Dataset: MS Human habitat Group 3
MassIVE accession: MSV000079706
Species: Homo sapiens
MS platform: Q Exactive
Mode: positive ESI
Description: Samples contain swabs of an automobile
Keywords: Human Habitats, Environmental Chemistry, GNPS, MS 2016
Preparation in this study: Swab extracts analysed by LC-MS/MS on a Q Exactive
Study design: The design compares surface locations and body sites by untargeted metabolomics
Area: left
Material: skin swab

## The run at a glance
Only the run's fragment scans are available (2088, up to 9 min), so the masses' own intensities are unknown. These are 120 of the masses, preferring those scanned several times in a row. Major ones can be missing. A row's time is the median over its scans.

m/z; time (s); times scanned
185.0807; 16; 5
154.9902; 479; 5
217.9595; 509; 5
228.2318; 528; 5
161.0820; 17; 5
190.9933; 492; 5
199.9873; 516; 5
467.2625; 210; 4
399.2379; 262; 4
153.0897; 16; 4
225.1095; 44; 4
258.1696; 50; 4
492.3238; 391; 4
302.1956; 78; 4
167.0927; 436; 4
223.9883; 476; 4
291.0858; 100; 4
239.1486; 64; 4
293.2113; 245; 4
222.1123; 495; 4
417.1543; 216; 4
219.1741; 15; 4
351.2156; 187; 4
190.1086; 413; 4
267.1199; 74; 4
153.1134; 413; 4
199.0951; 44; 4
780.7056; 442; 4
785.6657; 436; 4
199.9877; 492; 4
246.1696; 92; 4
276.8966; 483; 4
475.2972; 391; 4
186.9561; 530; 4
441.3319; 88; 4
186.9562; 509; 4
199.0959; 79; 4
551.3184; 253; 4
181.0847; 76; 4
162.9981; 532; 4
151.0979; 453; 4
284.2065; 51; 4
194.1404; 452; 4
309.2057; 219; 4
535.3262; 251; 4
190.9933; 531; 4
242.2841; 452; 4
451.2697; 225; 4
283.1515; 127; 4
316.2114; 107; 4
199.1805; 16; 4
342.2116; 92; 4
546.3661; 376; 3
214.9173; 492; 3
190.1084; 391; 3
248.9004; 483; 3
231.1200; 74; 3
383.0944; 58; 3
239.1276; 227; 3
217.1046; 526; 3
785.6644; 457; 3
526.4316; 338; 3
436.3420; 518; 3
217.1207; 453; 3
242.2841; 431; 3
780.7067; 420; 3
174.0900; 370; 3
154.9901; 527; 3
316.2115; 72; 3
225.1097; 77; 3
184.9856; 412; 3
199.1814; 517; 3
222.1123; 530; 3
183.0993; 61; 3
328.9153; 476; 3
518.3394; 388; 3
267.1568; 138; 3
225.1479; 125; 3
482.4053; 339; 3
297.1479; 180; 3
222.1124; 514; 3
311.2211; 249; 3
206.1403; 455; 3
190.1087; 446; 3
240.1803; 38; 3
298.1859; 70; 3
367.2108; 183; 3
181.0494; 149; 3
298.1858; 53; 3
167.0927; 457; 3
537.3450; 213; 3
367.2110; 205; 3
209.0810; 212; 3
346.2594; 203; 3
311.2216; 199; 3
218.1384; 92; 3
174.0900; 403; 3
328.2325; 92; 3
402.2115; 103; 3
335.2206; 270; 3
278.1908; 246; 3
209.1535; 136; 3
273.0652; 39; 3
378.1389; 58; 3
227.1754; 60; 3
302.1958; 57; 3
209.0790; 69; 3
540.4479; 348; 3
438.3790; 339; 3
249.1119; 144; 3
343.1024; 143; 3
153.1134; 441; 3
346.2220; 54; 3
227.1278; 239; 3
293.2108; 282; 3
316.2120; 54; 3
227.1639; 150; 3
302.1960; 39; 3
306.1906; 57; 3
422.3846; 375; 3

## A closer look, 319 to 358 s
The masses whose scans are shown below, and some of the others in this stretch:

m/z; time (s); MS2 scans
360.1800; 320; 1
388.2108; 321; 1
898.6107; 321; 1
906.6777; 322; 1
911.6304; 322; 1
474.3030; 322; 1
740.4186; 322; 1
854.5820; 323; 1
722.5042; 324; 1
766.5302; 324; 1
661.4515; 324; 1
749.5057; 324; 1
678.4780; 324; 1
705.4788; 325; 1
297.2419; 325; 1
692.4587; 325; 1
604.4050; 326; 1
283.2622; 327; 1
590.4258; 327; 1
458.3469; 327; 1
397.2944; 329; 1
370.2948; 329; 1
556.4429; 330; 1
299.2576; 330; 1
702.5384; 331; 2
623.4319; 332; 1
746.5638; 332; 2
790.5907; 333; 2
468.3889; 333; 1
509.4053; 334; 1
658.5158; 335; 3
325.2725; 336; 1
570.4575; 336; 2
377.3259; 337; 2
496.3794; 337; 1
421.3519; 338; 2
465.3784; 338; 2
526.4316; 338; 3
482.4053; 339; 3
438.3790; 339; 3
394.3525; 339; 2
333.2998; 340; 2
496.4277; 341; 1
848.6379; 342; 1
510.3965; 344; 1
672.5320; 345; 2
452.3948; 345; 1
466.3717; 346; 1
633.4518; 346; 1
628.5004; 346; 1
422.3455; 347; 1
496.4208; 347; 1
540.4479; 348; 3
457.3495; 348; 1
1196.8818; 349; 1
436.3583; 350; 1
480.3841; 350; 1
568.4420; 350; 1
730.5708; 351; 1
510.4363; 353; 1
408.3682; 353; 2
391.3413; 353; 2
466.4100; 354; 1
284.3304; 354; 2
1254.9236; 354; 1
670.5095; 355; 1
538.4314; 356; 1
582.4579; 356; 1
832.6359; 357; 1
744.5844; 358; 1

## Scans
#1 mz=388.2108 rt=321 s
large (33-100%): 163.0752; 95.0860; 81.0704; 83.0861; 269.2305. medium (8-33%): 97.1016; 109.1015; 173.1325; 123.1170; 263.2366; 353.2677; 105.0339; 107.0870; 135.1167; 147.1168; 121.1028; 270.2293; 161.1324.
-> Ion formula probably C22H30NO5+.
Peak assignments: m/z 81.0704 C6H9+ | m/z 83.0861 C6H11+ | m/z 95.0860 C7H11+ | m/z 97.1016 C7H13+ | m/z 105.0339 C7H5O+ | m/z 109.1015 C8H13+ | m/z 123.1170 C9H15+ | m/z 135.1167 C10H15+ | m/z 147.1168 C11H15+ | m/z 161.1324 C12H17+ | m/z 163.0752 C10H11O2+ | m/z 173.1325 C13H17+

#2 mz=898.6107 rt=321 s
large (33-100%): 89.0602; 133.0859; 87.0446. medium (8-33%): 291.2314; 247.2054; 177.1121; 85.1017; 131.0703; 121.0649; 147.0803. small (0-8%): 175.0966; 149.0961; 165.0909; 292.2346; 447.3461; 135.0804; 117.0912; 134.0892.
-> [M+NH4]+ of C45H84O16; a weak lead is CCCCCCCCCc1ccc(OCCOCCOCCOCCOCCOCCOCCOCCOCCOCCOCCOCCOCCOCCOCCO)cc1 or something close to it.
Peak assignments: m/z 85.1017 C6H13+ | m/z 87.0446 C4H7O2+ | m/z 89.0602 C4H9O2+ | m/z 117.0912 C6H13O2+ | m/z 121.0649 C8H9O+ | m/z 131.0703 C6H11O3+ | m/z 135.0804 C9H11O+ | m/z 147.0803 C10H11O+ | m/z 149.0961 C10H13O+ | m/z 165.0909 C10H13O2+ | m/z 175.0966 C8H15O4+ | m/z 177.1121 C8H17O4+ | m/z 247.2054 C17H27O+ | m/z 291.2314 C19H31O2+ | m/z 447.3461 C28H47O4+
Structure candidates for C45H84O16 [M+NH4]+, most likely first: CCCCCCCCCc1ccc(OCCOCCOCCOCCOCCOCCOCCOCCOCCOCCOCCOCCOCCOCCOCCO)cc1, p=39% | CCC(C)CCC(CC)c1ccc(OCCOCCOCCOCCOCCOCCOCCOCCOCCOCCOCCOCCOCCOCCOCCO)cc1, p=4% | not listed, p=57%

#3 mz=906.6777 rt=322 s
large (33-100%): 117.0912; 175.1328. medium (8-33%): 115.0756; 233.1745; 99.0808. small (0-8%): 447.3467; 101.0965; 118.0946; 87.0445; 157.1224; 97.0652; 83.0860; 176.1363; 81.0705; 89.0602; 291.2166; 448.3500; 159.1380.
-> By mass alone: 157.1224 C9H17O2+, 117.0912 C6H13O2+, 115.0756 C6H11O2+, 101.0965 C6H13O+, 99.0808 C6H11O+, 87.0445 C4H7O2+.

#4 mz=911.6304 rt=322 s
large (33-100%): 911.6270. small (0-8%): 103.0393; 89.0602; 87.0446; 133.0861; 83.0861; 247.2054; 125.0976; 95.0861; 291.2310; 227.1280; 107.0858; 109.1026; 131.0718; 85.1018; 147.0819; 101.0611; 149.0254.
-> Tentatively CC(O)COC(C)COC(C)COC(C)COC(C)COC(C)COC(C)COC(C)COC(C)COC(C)COC(C)COC(C)COC(C)COC(C)COC(C)CO (C45H92O16, [M+Na]+). This ion alone may not settle the call.
Peak assignments: m/z 83.0861 C6H11+ | m/z 85.1018 C6H13+ | m/z 87.0446 C4H7O2+ | m/z 89.0602 C4H9O2+ | m/z 95.0861 C7H11+ | m/z 103.0393 C4H7O3+ | m/z 107.0858 C8H11+ | m/z 227.1280 C12H19O4+ | m/z 247.2054 C17H27O+ | m/z 911.6270 C45H92NaO16+ precursor

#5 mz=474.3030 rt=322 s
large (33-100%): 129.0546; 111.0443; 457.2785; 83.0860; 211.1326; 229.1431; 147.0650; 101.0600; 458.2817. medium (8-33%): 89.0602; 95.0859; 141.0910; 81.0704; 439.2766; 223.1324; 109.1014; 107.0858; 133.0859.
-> Ion formula probably C24H44NO8+.
Peak assignments: m/z 81.0704 C6H9+ | m/z 83.0860 C6H11+ | m/z 89.0602 C4H9O2+ | m/z 95.0859 C7H11+ | m/z 101.0600 C5H9O2+ | m/z 107.0858 C8H11+ | m/z 109.1014 C8H13+ | m/z 111.0443 C6H7O2+ | m/z 129.0546 C6H9O3+ | m/z 141.0910 C8H13O2+ | m/z 147.0650 C6H11O4+ | m/z 211.1326 C12H19O3+ | m/z 223.1324 C13H19O3+ | m/z 229.1431 C12H21O4+ | m/z 457.2785 C24H41O8+ loss of NH3

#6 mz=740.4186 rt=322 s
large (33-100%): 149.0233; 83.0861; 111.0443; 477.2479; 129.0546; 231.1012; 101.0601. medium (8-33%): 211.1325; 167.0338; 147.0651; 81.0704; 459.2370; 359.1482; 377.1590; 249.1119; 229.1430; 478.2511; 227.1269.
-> By mass alone: 129.0546 C6H9O3+, 111.0443 C6H7O2+, 101.0601 C5H9O2+, 83.0861 C6H11+, 81.0704 C6H9+. Tentative formulas, best first: C31H67NO16P+ 0.13; C36H63NNaO13+ 0.08; C38H62NO13+ 0.08.

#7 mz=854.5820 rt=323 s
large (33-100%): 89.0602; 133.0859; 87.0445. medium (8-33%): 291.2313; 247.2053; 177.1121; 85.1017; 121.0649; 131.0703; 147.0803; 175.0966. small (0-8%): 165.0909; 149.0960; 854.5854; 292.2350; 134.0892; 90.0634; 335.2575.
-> [M+NH4]+ of C43H80O15; a weak lead is CCCCCCCCCc1ccc(OCCOCCOCCOCCOCCOCCOCCOCCOCCOCCOCCOCCOCCOCCO)cc1 or something close to it.
Peak assignments: m/z 85.1017 C6H13+ | m/z 87.0445 C4H7O2+ | m/z 89.0602 C4H9O2+ | m/z 121.0649 C8H9O+ | m/z 131.0703 C6H11O3+ | m/z 147.0803 C10H11O+ | m/z 149.0960 C10H13O+ | m/z 165.0909 C10H13O2+ | m/z 175.0966 C8H15O4+ | m/z 177.1121 C8H17O4+ | m/z 247.2053 C17H27O+ | m/z 291.2313 C19H31O2+ | m/z 854.5854 C43H84NO15+ precursor
Structure candidates for C43H80O15 [M+NH4]+, most likely first: CCCCCCCCCc1ccc(OCCOCCOCCOCCOCCOCCOCCOCCOCCOCCOCCOCCOCCOCCO)cc1, p=33% | CCC(C)CCC(CC)c1ccc(OCCOCCOCCOCCOCCOCCOCCOCCOCCOCCOCCOCCOCCOCCO)cc1, p=6% | CCCCCCC(C)(C)c1ccc(OCCOCCOCCOCCOCCOCCOCCOCCOCCOCCOCCOCCOCCOCCO)cc1, p=4% | not listed, p=57%

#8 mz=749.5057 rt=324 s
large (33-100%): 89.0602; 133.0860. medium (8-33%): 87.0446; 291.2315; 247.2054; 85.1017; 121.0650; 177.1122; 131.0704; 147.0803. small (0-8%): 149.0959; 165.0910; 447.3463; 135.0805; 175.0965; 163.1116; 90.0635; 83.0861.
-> [M+H]+ of C39H72O13; a weak lead is CCCCCCCCCc1ccc(OCCOCCOCCOCCOCCOCCOCCOCCOCCOCCOCCOCCO)cc1 or something close to it.
Peak assignments: m/z 83.0861 C6H11+ | m/z 85.1017 C6H13+ | m/z 87.0446 C4H7O2+ | m/z 89.0602 C4H9O2+ | m/z 121.0650 C8H9O+ | m/z 131.0704 C6H11O3+ | m/z 135.0805 C9H11O+ | m/z 147.0803 C10H11O+ | m/z 149.0959 C10H13O+ | m/z 163.1116 C11H15O+ | m/z 165.0910 C10H13O2+ | m/z 175.0965 C8H15O4+ | m/z 177.1122 C8H17O4+ | m/z 247.2054 C17H27O+ | m/z 291.2315 C19H31O2+
Structure candidates for C39H72O13 [M+H]+, most likely first: CCCCCCCCCc1ccc(OCCOCCOCCOCCOCCOCCOCCOCCOCCOCCOCCOCCO)cc1, p=38% | not listed, p=62%

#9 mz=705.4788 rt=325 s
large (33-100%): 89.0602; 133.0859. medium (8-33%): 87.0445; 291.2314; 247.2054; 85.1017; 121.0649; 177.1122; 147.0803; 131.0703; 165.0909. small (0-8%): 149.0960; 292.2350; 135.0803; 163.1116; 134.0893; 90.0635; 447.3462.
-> [M+H]+ of C37H68O12; a weak lead is CCCCCCCCCc1ccc(OCCOCCOCCOCCOCCOCCOCCOCCOCCOCCOCCO)cc1 or something close to it.
Peak assignments: m/z 85.1017 C6H13+ | m/z 87.0445 C4H7O2+ | m/z 89.0602 C4H9O2+ | m/z 121.0649 C8H9O+ | m/z 131.0703 C6H11O3+ | m/z 135.0803 C9H11O+ | m/z 147.0803 C10H11O+ | m/z 149.0960 C10H13O+ | m/z 163.1116 C11H15O+ | m/z 165.0909 C10H13O2+ | m/z 177.1122 C8H17O4+ | m/z 247.2054 C17H27O+ | m/z 291.2314 C19H31O2+
Structure candidates for C37H68O12 [M+H]+, most likely first: CCCCCCCCCc1ccc(OCCOCCOCCOCCOCCOCCOCCOCCOCCOCCOCCO)cc1, p=38% | CCCCCCC(C)(C)c1ccc(OCCOCCOCCOCCOCCOCCOCCOCCOCCOCCOCCO)cc1, p=4% | CCC(C)CCC(CC)c1ccc(OCCOCCOCCOCCOCCOCCOCCOCCOCCOCCOCCO)cc1, p=3% | not listed, p=55%

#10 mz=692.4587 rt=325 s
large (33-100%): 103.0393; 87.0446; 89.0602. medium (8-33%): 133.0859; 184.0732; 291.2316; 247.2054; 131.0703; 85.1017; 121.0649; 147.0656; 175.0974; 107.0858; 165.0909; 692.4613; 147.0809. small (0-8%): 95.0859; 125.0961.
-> [M+NH4]+ of C35H62O12; a weak lead is CCCCCCCCCc1ccc(OCCOCCOCCOCCOCCOCCOCCOCCOCCOCC(=O)O)cc1 or something close to it.
Peak assignments: m/z 85.1017 C6H13+ | m/z 87.0446 C4H7O2+ | m/z 89.0602 C4H9O2+ | m/z 95.0859 C7H11+ | m/z 103.0393 C4H7O3+ | m/z 107.0858 C8H11+ | m/z 121.0649 C8H9O+ | m/z 131.0703 C6H11O3+ | m/z 147.0656 C6H11O4+ | m/z 147.0809 C10H11O+ | m/z 165.0909 C10H13O2+ | m/z 175.0974 C8H15O4+ | m/z 247.2054 C17H27O+ | m/z 291.2316 C19H31O2+ | m/z 692.4613 C35H66NO12+ precursor
Structure candidates for C35H62O12 [M+NH4]+, most likely first: CCCCCCCCCc1ccc(OCCOCCOCCOCCOCCOCCOCCOCCOCCOCC(=O)O)cc1, p=27% | CCC(C)CCC(CC)c1ccc(OCCOCCOCCOCCOCCOCCOCCOCCOCCOCC(=O)O)cc1, p=3% | not listed, p=70%

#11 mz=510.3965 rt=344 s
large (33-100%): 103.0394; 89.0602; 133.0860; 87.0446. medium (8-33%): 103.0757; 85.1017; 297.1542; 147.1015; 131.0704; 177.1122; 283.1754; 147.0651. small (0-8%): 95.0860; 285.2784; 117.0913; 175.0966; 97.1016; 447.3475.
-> By mass alone: 147.1015 C7H15O3+, 131.0704 C6H11O3+, 117.0913 C6H13O2+, 103.0757 C5H11O2+, 103.0394 C4H7O3+, 97.1016 C7H13+, 95.0860 C7H11+, 89.0602 C4H9O2+, 87.0446 C4H7O2+, 85.1017 C6H13+. Commonly read as 89.0602 (polyethylene glycol unit), though other structures fit.

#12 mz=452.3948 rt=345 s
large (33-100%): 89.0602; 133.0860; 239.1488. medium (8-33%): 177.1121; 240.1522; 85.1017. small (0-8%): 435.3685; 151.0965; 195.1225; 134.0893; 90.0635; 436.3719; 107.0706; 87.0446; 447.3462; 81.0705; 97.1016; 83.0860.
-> [M+NH4]+ of C24H50O6; probably CCCCCCCCCCCCCCOCCOCCOCCOCCOCCO or a near isomer.
Peak assignments: m/z 85.1017 C6H13+ | m/z 151.0965 C6H15O4+ | m/z 195.1225 C8H19O5+ | m/z 239.1488 C10H23O6+ | m/z 435.3685 C24H51O6+ loss of NH3

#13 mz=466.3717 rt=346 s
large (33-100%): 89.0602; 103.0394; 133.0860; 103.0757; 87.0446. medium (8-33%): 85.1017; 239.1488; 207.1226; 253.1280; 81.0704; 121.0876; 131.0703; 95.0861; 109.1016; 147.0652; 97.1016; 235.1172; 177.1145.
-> Ion formula probably C24H52NO7+.
Peak assignments: m/z 81.0704 C6H9+ | m/z 85.1017 C6H13+ | m/z 87.0446 C4H7O2+ | m/z 95.0861 C7H11+ | m/z 97.1016 C7H13+ | m/z 103.0394 C4H7O3+ | m/z 103.0757 C5H11O2+ | m/z 109.1016 C8H13+ | m/z 131.0703 C6H11O3+ | m/z 147.0652 C6H11O4+ | m/z 207.1226 C9H19O5+ | m/z 235.1172 C10H19O6+ | m/z 239.1488 C10H23O6+ | m/z 253.1280 C10H21O7+
Structure candidates for C24H48O7 [M+NH4]+, most likely first: CCCCCCCCCCCCCCOCCOCCOCCOCCOCC(=O)O, p=31% | not listed, p=69%

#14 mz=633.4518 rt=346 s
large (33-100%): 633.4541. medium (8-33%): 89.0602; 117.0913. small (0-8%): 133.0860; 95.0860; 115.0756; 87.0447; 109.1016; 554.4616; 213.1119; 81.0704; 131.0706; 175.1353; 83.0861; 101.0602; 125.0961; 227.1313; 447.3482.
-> C32H66NaO10+; most likely C32H66O10 as [M+Na]+. No structure assigned. This ion alone may not settle the call.
Peak assignments: m/z 81.0704 C6H9+ | m/z 83.0861 C6H11+ | m/z 87.0447 C4H7O2+ | m/z 89.0602 C4H9O2+ | m/z 95.0860 C7H11+ | m/z 101.0602 C5H9O2+ | m/z 109.1016 C8H13+ | m/z 115.0756 C6H11O2+ | m/z 117.0913 C6H13O2+ | m/z 131.0706 C6H11O3+ | m/z 213.1119 C11H17O4+ | m/z 633.4541 C32H66NaO10+ precursor

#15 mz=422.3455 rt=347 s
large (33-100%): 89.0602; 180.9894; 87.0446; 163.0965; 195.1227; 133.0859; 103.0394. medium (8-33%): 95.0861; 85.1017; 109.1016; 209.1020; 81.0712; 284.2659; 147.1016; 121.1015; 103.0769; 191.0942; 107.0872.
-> Ion formula probably C22H48NO6+. A better scan would help confirm this.
Peak assignments: m/z 85.1017 C6H13+ | m/z 87.0446 C4H7O2+ | m/z 95.0861 C7H11+ | m/z 103.0394 C4H7O3+ | m/z 109.1016 C8H13+ | m/z 121.1015 C9H13+ | m/z 147.1016 C7H15O3+ | m/z 163.0965 C7H15O4+ | m/z 195.1227 C8H19O5+ | m/z 209.1020 C8H17O6+
Structure candidates for C22H44O6 [M+NH4]+, most likely first: 2-[2-[2-(2-tetradecoxyethoxy)ethoxy]ethoxy]acetic acid, CCCCCCCCCCCCCCOCCOCCOCCOCC(=O)O, p=10% | not listed, p=90%

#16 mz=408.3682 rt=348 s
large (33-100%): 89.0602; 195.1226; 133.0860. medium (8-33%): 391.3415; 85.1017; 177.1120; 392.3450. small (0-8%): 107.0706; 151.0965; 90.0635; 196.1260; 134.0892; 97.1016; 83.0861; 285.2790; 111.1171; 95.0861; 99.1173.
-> [M+NH4]+ of C22H46O5; a weak lead is 2-[2-[2-(2-tetradecoxyethoxy)ethoxy]ethoxy]ethanol, CCCCCCCCCCCCCCOCCOCCOCCOCCO or something close to it.
Peak assignments: m/z 85.1017 C6H13+ | m/z 107.0706 C4H11O3+ | m/z 151.0965 C6H15O4+ | m/z 195.1226 C8H19O5+ | m/z 391.3415 C22H47O5+ loss of NH3

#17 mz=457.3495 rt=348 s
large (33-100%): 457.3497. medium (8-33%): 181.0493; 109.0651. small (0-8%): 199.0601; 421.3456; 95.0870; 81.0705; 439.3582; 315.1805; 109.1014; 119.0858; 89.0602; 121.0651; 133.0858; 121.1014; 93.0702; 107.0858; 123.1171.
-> Comes out with scan 12, and together they fit one molecule, C24H50O6, as [M+NH4]+ there and [M+Na]+ here. The ion is then C24H50NaO6+.

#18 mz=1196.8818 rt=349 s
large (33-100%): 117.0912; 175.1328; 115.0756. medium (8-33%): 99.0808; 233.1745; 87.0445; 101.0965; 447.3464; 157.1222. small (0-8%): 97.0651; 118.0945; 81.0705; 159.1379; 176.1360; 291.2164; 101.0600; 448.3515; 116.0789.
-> Tentatively CC(O)COC(C)COC(C)COC(C)COC(C)COC(C)COC(C)COC(C)COC(C)COC(C)COC(C)COC(C)COC(C)COC(C)COC(C)COC(C)COC(C)COC(C)COC(C)COC(C)CO (C60H122O21, [M+NH4]+).
Peak assignments: m/z 81.0705 C6H9+ | m/z 87.0445 C4H7O2+ | m/z 97.0651 C6H9O+ | m/z 99.0808 C6H11O+ | m/z 101.0965 C6H13O+ | m/z 115.0756 C6H11O2+ | m/z 117.0912 C6H13O2+ | m/z 157.1222 C9H17O2+ | m/z 159.1379 C9H19O2+ | m/z 175.1328 C9H19O3+ | m/z 233.1745 C12H25O4+ | m/z 447.3464 C28H47O4+
Structure candidates for C60H122O21 [M+NH4]+, most likely first: CC(O)COC(C)COC(C)COC(C)COC(C)COC(C)COC(C)COC(C)COC(C)COC(C)COC(C)COC(C)COC(C)COC(C)COC(C)COC(C)COC(C)COC(C)COC(C)COC(C)CO, p=66% | not listed, p=34%

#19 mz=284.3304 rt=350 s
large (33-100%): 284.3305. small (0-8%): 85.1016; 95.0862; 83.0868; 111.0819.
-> Ion formula C19H42N+; adduct and structure open.

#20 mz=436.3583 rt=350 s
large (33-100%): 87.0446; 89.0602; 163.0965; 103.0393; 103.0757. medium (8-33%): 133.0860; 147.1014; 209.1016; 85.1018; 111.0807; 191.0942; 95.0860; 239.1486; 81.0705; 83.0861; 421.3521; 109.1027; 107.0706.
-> By mass alone: 147.1014 C7H15O3+, 111.0807 C7H11O+, 107.0706 C4H11O3+, 103.0757 C5H11O2+, 103.0393 C4H7O3+, 95.0860 C7H11+, 89.0602 C4H9O2+, 87.0446 C4H7O2+, 85.1018 C6H13+, 83.0861 C6H11+, 81.0705 C6H9+. Commonly read as 89.0602 (polyethylene glycol unit), though other structures fit.

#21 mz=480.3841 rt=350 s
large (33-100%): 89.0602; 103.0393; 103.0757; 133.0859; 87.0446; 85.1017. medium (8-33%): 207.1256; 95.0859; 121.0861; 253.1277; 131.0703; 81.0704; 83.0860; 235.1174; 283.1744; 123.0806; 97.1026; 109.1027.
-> By mass alone: 131.0703 C6H11O3+, 123.0806 C8H11O+, 121.0861 C5H13O3+, 103.0757 C5H11O2+, 103.0393 C4H7O3+, 95.0859 C7H11+, 89.0602 C4H9O2+, 87.0446 C4H7O2+, 85.1017 C6H13+, 83.0860 C6H11+, 81.0704 C6H9+. Commonly read as 89.0602 (polyethylene glycol unit), though other structures fit.

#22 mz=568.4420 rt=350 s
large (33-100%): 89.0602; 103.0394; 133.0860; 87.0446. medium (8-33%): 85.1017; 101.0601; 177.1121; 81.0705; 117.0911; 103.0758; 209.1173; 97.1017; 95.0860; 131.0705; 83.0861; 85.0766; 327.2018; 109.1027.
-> C29H62NO9+; most likely C29H58O9 as [M+NH4]+. No structure assigned.
Peak assignments: m/z 81.0705 C6H9+ | m/z 83.0861 C6H11+ | m/z 85.1017 C6H13+ | m/z 87.0446 C4H7O2+ | m/z 89.0602 C4H9O2+ | m/z 95.0860 C7H11+ | m/z 97.1017 C7H13+ | m/z 101.0601 C5H9O2+ | m/z 103.0394 C4H7O3+ | m/z 103.0758 C5H11O2+ | m/z 117.0911 C6H13O2+ | m/z 131.0705 C6H11O3+ | m/z 177.1121 C8H17O4+ | m/z 209.1173 C12H17O3+ | m/z 327.2018 C14H31O8+

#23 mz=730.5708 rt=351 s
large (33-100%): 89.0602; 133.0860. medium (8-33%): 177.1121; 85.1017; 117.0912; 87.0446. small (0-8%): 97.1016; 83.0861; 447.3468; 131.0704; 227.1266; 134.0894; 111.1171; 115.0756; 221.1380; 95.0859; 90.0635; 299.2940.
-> [M+NH4]+ of C37H76O12; a weak lead is CCCCCCCCCCCCCCCOCCOCCOCCOCCOCCOCCOCCOCCOCCOCCOCCO or something close to it. Class: Organooxygen compounds.
Peak assignments: m/z 83.0861 C6H11+ | m/z 85.1017 C6H13+ | m/z 87.0446 C4H7O2+ | m/z 89.0602 C4H9O2+ | m/z 97.1016 C7H13+ | m/z 111.1171 C8H15+ | m/z 117.0912 C6H13O2+ | m/z 131.0704 C6H11O3+ | m/z 177.1121 C8H17O4+
Structure candidates for C37H76O12 [M+NH4]+, most likely first: CCCCCCCCCCCCCCCOCCOCCOCCOCCOCCOCCOCCOCCOCCOCCOCCO, p=41% | not listed, p=59%

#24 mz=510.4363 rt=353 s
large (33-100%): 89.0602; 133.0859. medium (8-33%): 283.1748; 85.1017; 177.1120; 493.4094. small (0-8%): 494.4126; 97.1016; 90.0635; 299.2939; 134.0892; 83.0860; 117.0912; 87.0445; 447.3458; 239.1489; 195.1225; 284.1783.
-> [M+NH4]+ of C27H56O7; a weak lead is CCCCCCCCCCCCCCCOCCOCCOCCOCCOCCOCCO or something close to it. Class: Organooxygen compounds.
Peak assignments: m/z 85.1017 C6H13+ | m/z 97.1016 C7H13+ | m/z 283.1748 C12H27O7+ | m/z 493.4094 C27H57O7+ loss of NH3

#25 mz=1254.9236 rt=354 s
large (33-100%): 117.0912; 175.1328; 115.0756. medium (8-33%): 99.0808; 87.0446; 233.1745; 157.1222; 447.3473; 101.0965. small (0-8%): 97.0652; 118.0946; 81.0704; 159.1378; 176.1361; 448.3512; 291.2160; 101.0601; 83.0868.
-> [M+NH4]+ of C63H128O22, probably CC(O)COC(C)COC(C)COC(C)COC(C)COC(C)COC(C)COC(C)COC(C)COC(C)COC(C)COC(C)COC(C)COC(C)COC(C)COC(C)COC(C)COC(C)COC(C)COC(C)COC(C)CO.
Peak assignments: m/z 81.0704 C6H9+ | m/z 87.0446 C4H7O2+ | m/z 97.0652 C6H9O+ | m/z 99.0808 C6H11O+ | m/z 101.0965 C6H13O+ | m/z 115.0756 C6H11O2+ | m/z 117.0912 C6H13O2+ | m/z 157.1222 C9H17O2+ | m/z 159.1378 C9H19O2+ | m/z 175.1328 C9H19O3+ | m/z 233.1745 C12H25O4+ | m/z 447.3473 C28H47O4+
Structure candidates for C63H128O22 [M+NH4]+, most likely first: CC(O)COC(C)COC(C)COC(C)COC(C)COC(C)COC(C)COC(C)COC(C)COC(C)COC(C)COC(C)COC(C)COC(C)COC(C)COC(C)COC(C)COC(C)COC(C)COC(C)COC(C)CO, p=76% | not listed, p=24%

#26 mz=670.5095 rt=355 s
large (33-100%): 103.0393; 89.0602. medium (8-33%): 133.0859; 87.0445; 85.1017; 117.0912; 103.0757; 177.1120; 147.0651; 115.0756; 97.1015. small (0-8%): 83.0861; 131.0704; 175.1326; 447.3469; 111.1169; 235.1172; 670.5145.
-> [M+NH4]+ of C34H68O11; a weak lead is CCCCCCCCCCCCCCCCOCCOCCOCCOCCOCCOCCOCCOCCOCC(=O)O or something close to it.
Peak assignments: m/z 83.0861 C6H11+ | m/z 85.1017 C6H13+ | m/z 87.0445 C4H7O2+ | m/z 89.0602 C4H9O2+ | m/z 97.1015 C7H13+ | m/z 103.0393 C4H7O3+ | m/z 103.0757 C5H11O2+ | m/z 111.1169 C8H15+ | m/z 115.0756 C6H11O2+ | m/z 117.0912 C6H13O2+ | m/z 131.0704 C6H11O3+ | m/z 147.0651 C6H11O4+ | m/z 175.1326 C9H19O3+ | m/z 177.1120 C8H17O4+ | m/z 235.1172 C10H19O6+ | m/z 670.5145 C34H72NO11+ precursor

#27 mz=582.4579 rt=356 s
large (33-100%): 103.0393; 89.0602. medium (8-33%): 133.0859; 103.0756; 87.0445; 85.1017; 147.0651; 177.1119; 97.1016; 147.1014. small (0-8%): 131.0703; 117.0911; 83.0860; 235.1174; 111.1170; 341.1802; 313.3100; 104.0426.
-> [M+NH4]+ of C30H60O9; a weak lead is CCCCCCCCCCCCCCCCOCCOCCOCCOCCOCCOCCOCC(=O)O or something close to it.
Peak assignments: m/z 83.0860 C6H11+ | m/z 85.1017 C6H13+ | m/z 87.0445 C4H7O2+ | m/z 89.0602 C4H9O2+ | m/z 97.1016 C7H13+ | m/z 103.0393 C4H7O3+ | m/z 103.0756 C5H11O2+ | m/z 111.1170 C8H15+ | m/z 117.0911 C6H13O2+ | m/z 131.0703 C6H11O3+ | m/z 147.0651 C6H11O4+ | m/z 147.1014 C7H15O3+ | m/z 177.1119 C8H17O4+ | m/z 235.1174 C10H19O6+ | m/z 313.3100 C20H41O2+ | m/z 341.1802 C14H29O9+

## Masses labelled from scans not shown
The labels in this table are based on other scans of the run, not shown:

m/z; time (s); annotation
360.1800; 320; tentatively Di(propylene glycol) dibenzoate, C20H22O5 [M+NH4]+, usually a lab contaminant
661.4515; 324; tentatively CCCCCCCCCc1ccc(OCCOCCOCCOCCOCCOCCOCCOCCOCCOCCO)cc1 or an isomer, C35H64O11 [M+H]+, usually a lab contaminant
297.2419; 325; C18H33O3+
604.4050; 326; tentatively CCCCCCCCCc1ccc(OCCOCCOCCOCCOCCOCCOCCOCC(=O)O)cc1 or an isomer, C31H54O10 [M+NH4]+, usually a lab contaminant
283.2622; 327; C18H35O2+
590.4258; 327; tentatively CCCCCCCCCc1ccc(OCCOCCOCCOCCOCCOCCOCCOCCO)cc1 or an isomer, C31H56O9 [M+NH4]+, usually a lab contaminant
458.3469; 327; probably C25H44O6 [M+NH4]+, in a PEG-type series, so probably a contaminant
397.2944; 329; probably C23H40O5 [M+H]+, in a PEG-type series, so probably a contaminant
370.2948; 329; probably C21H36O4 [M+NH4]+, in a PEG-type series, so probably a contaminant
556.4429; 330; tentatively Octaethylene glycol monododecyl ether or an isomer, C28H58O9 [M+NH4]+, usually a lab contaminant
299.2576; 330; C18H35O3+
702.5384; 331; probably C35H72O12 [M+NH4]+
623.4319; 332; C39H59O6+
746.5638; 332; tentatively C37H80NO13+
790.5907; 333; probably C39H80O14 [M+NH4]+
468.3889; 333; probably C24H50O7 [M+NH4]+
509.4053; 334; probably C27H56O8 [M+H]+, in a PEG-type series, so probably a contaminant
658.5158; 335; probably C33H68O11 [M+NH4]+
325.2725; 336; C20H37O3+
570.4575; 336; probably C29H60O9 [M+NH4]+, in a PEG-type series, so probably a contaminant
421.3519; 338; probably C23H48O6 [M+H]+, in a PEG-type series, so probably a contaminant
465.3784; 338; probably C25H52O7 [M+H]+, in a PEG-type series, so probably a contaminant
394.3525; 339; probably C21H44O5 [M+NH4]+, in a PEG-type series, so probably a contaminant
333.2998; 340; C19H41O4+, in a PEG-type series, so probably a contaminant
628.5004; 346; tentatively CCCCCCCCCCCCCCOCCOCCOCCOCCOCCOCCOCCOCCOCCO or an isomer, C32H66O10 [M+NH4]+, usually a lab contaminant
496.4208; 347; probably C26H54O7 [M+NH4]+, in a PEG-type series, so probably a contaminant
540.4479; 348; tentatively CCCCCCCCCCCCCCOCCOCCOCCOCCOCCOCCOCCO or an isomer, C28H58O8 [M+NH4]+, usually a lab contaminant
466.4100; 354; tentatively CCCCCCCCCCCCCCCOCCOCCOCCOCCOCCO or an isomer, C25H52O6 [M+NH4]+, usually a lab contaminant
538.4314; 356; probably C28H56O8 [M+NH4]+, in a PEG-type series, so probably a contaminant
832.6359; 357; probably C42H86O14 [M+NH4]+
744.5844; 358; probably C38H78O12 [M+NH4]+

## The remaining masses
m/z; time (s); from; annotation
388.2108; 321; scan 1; tentatively C22H30NO5+
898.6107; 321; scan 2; tentatively CCCCCCCCCc1ccc(OCCOCCOCCOCCOCCOCCOCCOCCOCCOCCOCCOCCOCCOCCOCCO)cc1 or an isomer, C45H84O16 [M+NH4]+, usually a lab contaminant
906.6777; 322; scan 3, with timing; probably [M+NH4]+ of the molecule that gives 911.6304 (C45H92O16), usually a lab contaminant
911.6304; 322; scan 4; tentatively CC(O)COC(C)COC(C)COC(C)COC(C)COC(C)COC(C)COC(C)COC(C)COC(C)COC(C)COC(C)COC(C)COC(C)COC(C)CO, C45H92O16 [M+Na]+, usually a lab contaminant
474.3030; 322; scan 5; tentatively C24H44NO8+
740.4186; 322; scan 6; no label
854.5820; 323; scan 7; tentatively CCCCCCCCCc1ccc(OCCOCCOCCOCCOCCOCCOCCOCCOCCOCCOCCOCCOCCOCCO)cc1 or an isomer, C43H80O15 [M+NH4]+, usually a lab contaminant
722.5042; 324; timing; probably [M+NH4]+ of the molecule that gives 705.4788 (C37H68O12), usually a lab contaminant
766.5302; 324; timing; probably [M+NH4]+ of the molecule that gives 749.5057 (C39H72O13), usually a lab contaminant
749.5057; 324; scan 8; tentatively CCCCCCCCCc1ccc(OCCOCCOCCOCCOCCOCCOCCOCCOCCOCCOCCOCCO)cc1 or an isomer, C39H72O13 [M+H]+, usually a lab contaminant
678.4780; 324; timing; probably [M+NH4]+ of the molecule that gives 661.4515 (C35H64O11), usually a lab contaminant
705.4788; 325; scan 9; tentatively CCCCCCCCCc1ccc(OCCOCCOCCOCCOCCOCCOCCOCCOCCOCCOCCO)cc1 or an isomer, C37H68O12 [M+H]+, usually a lab contaminant
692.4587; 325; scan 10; tentatively CCCCCCCCCc1ccc(OCCOCCOCCOCCOCCOCCOCCOCCOCCOCC(=O)O)cc1 or an isomer, C35H62O12 [M+NH4]+, usually a lab contaminant
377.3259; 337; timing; probably [M+H]+ of the molecule that gives 394.3525 (C21H44O5), in a PEG-type series, so probably a contaminant
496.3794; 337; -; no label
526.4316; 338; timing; probably [M+NH4]+ of the molecule that gives 509.4053 (C27H56O8), in a PEG-type series, so probably a contaminant
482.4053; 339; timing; probably [M+NH4]+ of the molecule that gives 465.3784 (C25H52O7), in a PEG-type series, so probably a contaminant
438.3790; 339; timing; probably [M+NH4]+ of the molecule that gives 421.3519 (C23H48O6), in a PEG-type series, so probably a contaminant
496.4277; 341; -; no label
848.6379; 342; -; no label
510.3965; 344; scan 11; no label
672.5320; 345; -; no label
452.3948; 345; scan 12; likely CCCCCCCCCCCCCCOCCOCCOCCOCCOCCO or an isomer, C24H50O6 [M+NH4]+, usually a lab contaminant
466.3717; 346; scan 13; tentatively C24H52NO7+
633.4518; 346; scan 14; probably C32H66O10 [M+Na]+
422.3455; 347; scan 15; tentatively C22H48NO6+
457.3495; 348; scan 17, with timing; probably [M+Na]+ of the molecule that gives 452.3948 (likely CCCCCCCCCCCCCCOCCOCCOCCOCCOCCO or an isomer), usually a lab contaminant
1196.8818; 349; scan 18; tentatively CC(O)COC(C)COC(C)COC(C)COC(C)COC(C)COC(C)COC(C)COC(C)COC(C)COC(C)COC(C)COC(C)COC(C)COC(C)COC(C)COC(C)COC(C)COC(C)COC(C)CO, C60H122O21 [M+NH4]+, usually a lab contaminant
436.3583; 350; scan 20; no label
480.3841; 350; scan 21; no label
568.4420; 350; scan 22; probably C29H58O9 [M+NH4]+
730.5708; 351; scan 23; tentatively CCCCCCCCCCCCCCCOCCOCCOCCOCCOCCOCCOCCOCCOCCOCCOCCO or an isomer, C37H76O12 [M+NH4]+, usually a lab contaminant
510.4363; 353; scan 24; tentatively CCCCCCCCCCCCCCCOCCOCCOCCOCCOCCOCCO or an isomer, C27H56O7 [M+NH4]+, usually a lab contaminant
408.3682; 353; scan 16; tentatively 2-[2-[2-(2-tetradecoxyethoxy)ethoxy]ethoxy]ethanol or an isomer, C22H46O5 [M+NH4]+, usually a lab contaminant
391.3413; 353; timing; probably [M+H]+ of the molecule that gives 408.3682 (C22H46O5), usually a lab contaminant
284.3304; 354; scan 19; probably C19H42N+
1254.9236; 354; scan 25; likely CC(O)COC(C)COC(C)COC(C)COC(C)COC(C)COC(C)COC(C)COC(C)COC(C)COC(C)COC(C)COC(C)COC(C)COC(C)COC(C)COC(C)COC(C)COC(C)COC(C)COC(C)CO, C63H128O22 [M+NH4]+, usually a lab contaminant
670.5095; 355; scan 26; tentatively CCCCCCCCCCCCCCCCOCCOCCOCCOCCOCCOCCOCCOCCOCC(=O)O or an isomer, C34H68O11 [M+NH4]+, usually a lab contaminant
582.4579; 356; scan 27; tentatively CCCCCCCCCCCCCCCCOCCOCCOCCOCCOCCOCCOCC(=O)O or an isomer, C30H60O9 [M+NH4]+, usually a lab contaminant

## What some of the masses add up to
- At 322 s, 2 masses probably come from one molecule, tentatively CC(O)COC(C)COC(C)COC(C)COC(C)COC(C)COC(C)COC(C)COC(C)COC(C)COC(C)COC(C)COC(C)COC(C)COC(C)CO (C45H92O16), usually a lab contaminant: 911.6304 [M+Na]+ and 906.6777 [M+NH4]+.
- At 324 s, 2 masses probably come from one molecule, tentatively CCCCCCCCCc1ccc(OCCOCCOCCOCCOCCOCCOCCOCCOCCOCCO)cc1 or an isomer (C35H64O11), usually a lab contaminant: 661.4515 [M+H]+ and 678.4780 [M+NH4]+.
- At 324 s, 2 masses probably come from one molecule, tentatively CCCCCCCCCc1ccc(OCCOCCOCCOCCOCCOCCOCCOCCOCCOCCOCCOCCO)cc1 or an isomer (C39H72O13), usually a lab contaminant: 749.5057 [M+H]+ and 766.5302 [M+NH4]+.
- At 325 s, 2 masses probably come from one molecule, tentatively CCCCCCCCCc1ccc(OCCOCCOCCOCCOCCOCCOCCOCCOCCOCCOCCO)cc1 or an isomer (C37H68O12), usually a lab contaminant: 705.4788 [M+H]+ and 722.5042 [M+NH4]+.
- At 334 s, 2 masses probably come from one molecule, C27H56O8, in a PEG-type series, so probably a contaminant: 509.4053 [M+H]+ and 526.4316 [M+NH4]+.
- At 338 s, 2 masses probably come from one molecule, C23H48O6, in a PEG-type series, so probably a contaminant: 421.3519 [M+H]+ and 438.3790 [M+NH4]+.
- At 338 s, 2 masses probably come from one molecule, C25H52O7, in a PEG-type series, so probably a contaminant: 465.3784 [M+H]+ and 482.4053 [M+NH4]+.
- At 339 s, 2 masses probably come from one molecule, C21H44O5, in a PEG-type series, so probably a contaminant: 394.3525 [M+NH4]+ and 377.3259 [M+H]+.
- At 345 s, 2 masses probably come from one molecule, likely CCCCCCCCCCCCCCOCCOCCOCCOCCOCCO or an isomer (C24H50O6), usually a lab contaminant: 452.3948 [M+NH4]+ and 457.3495 [M+Na]+.
- At 353 s, 2 masses probably come from one molecule, tentatively 2-[2-[2-(2-tetradecoxyethoxy)ethoxy]ethoxy]ethanol or an isomer (C22H46O5), usually a lab contaminant: 408.3682 [M+NH4]+ and 391.3413 [M+H]+.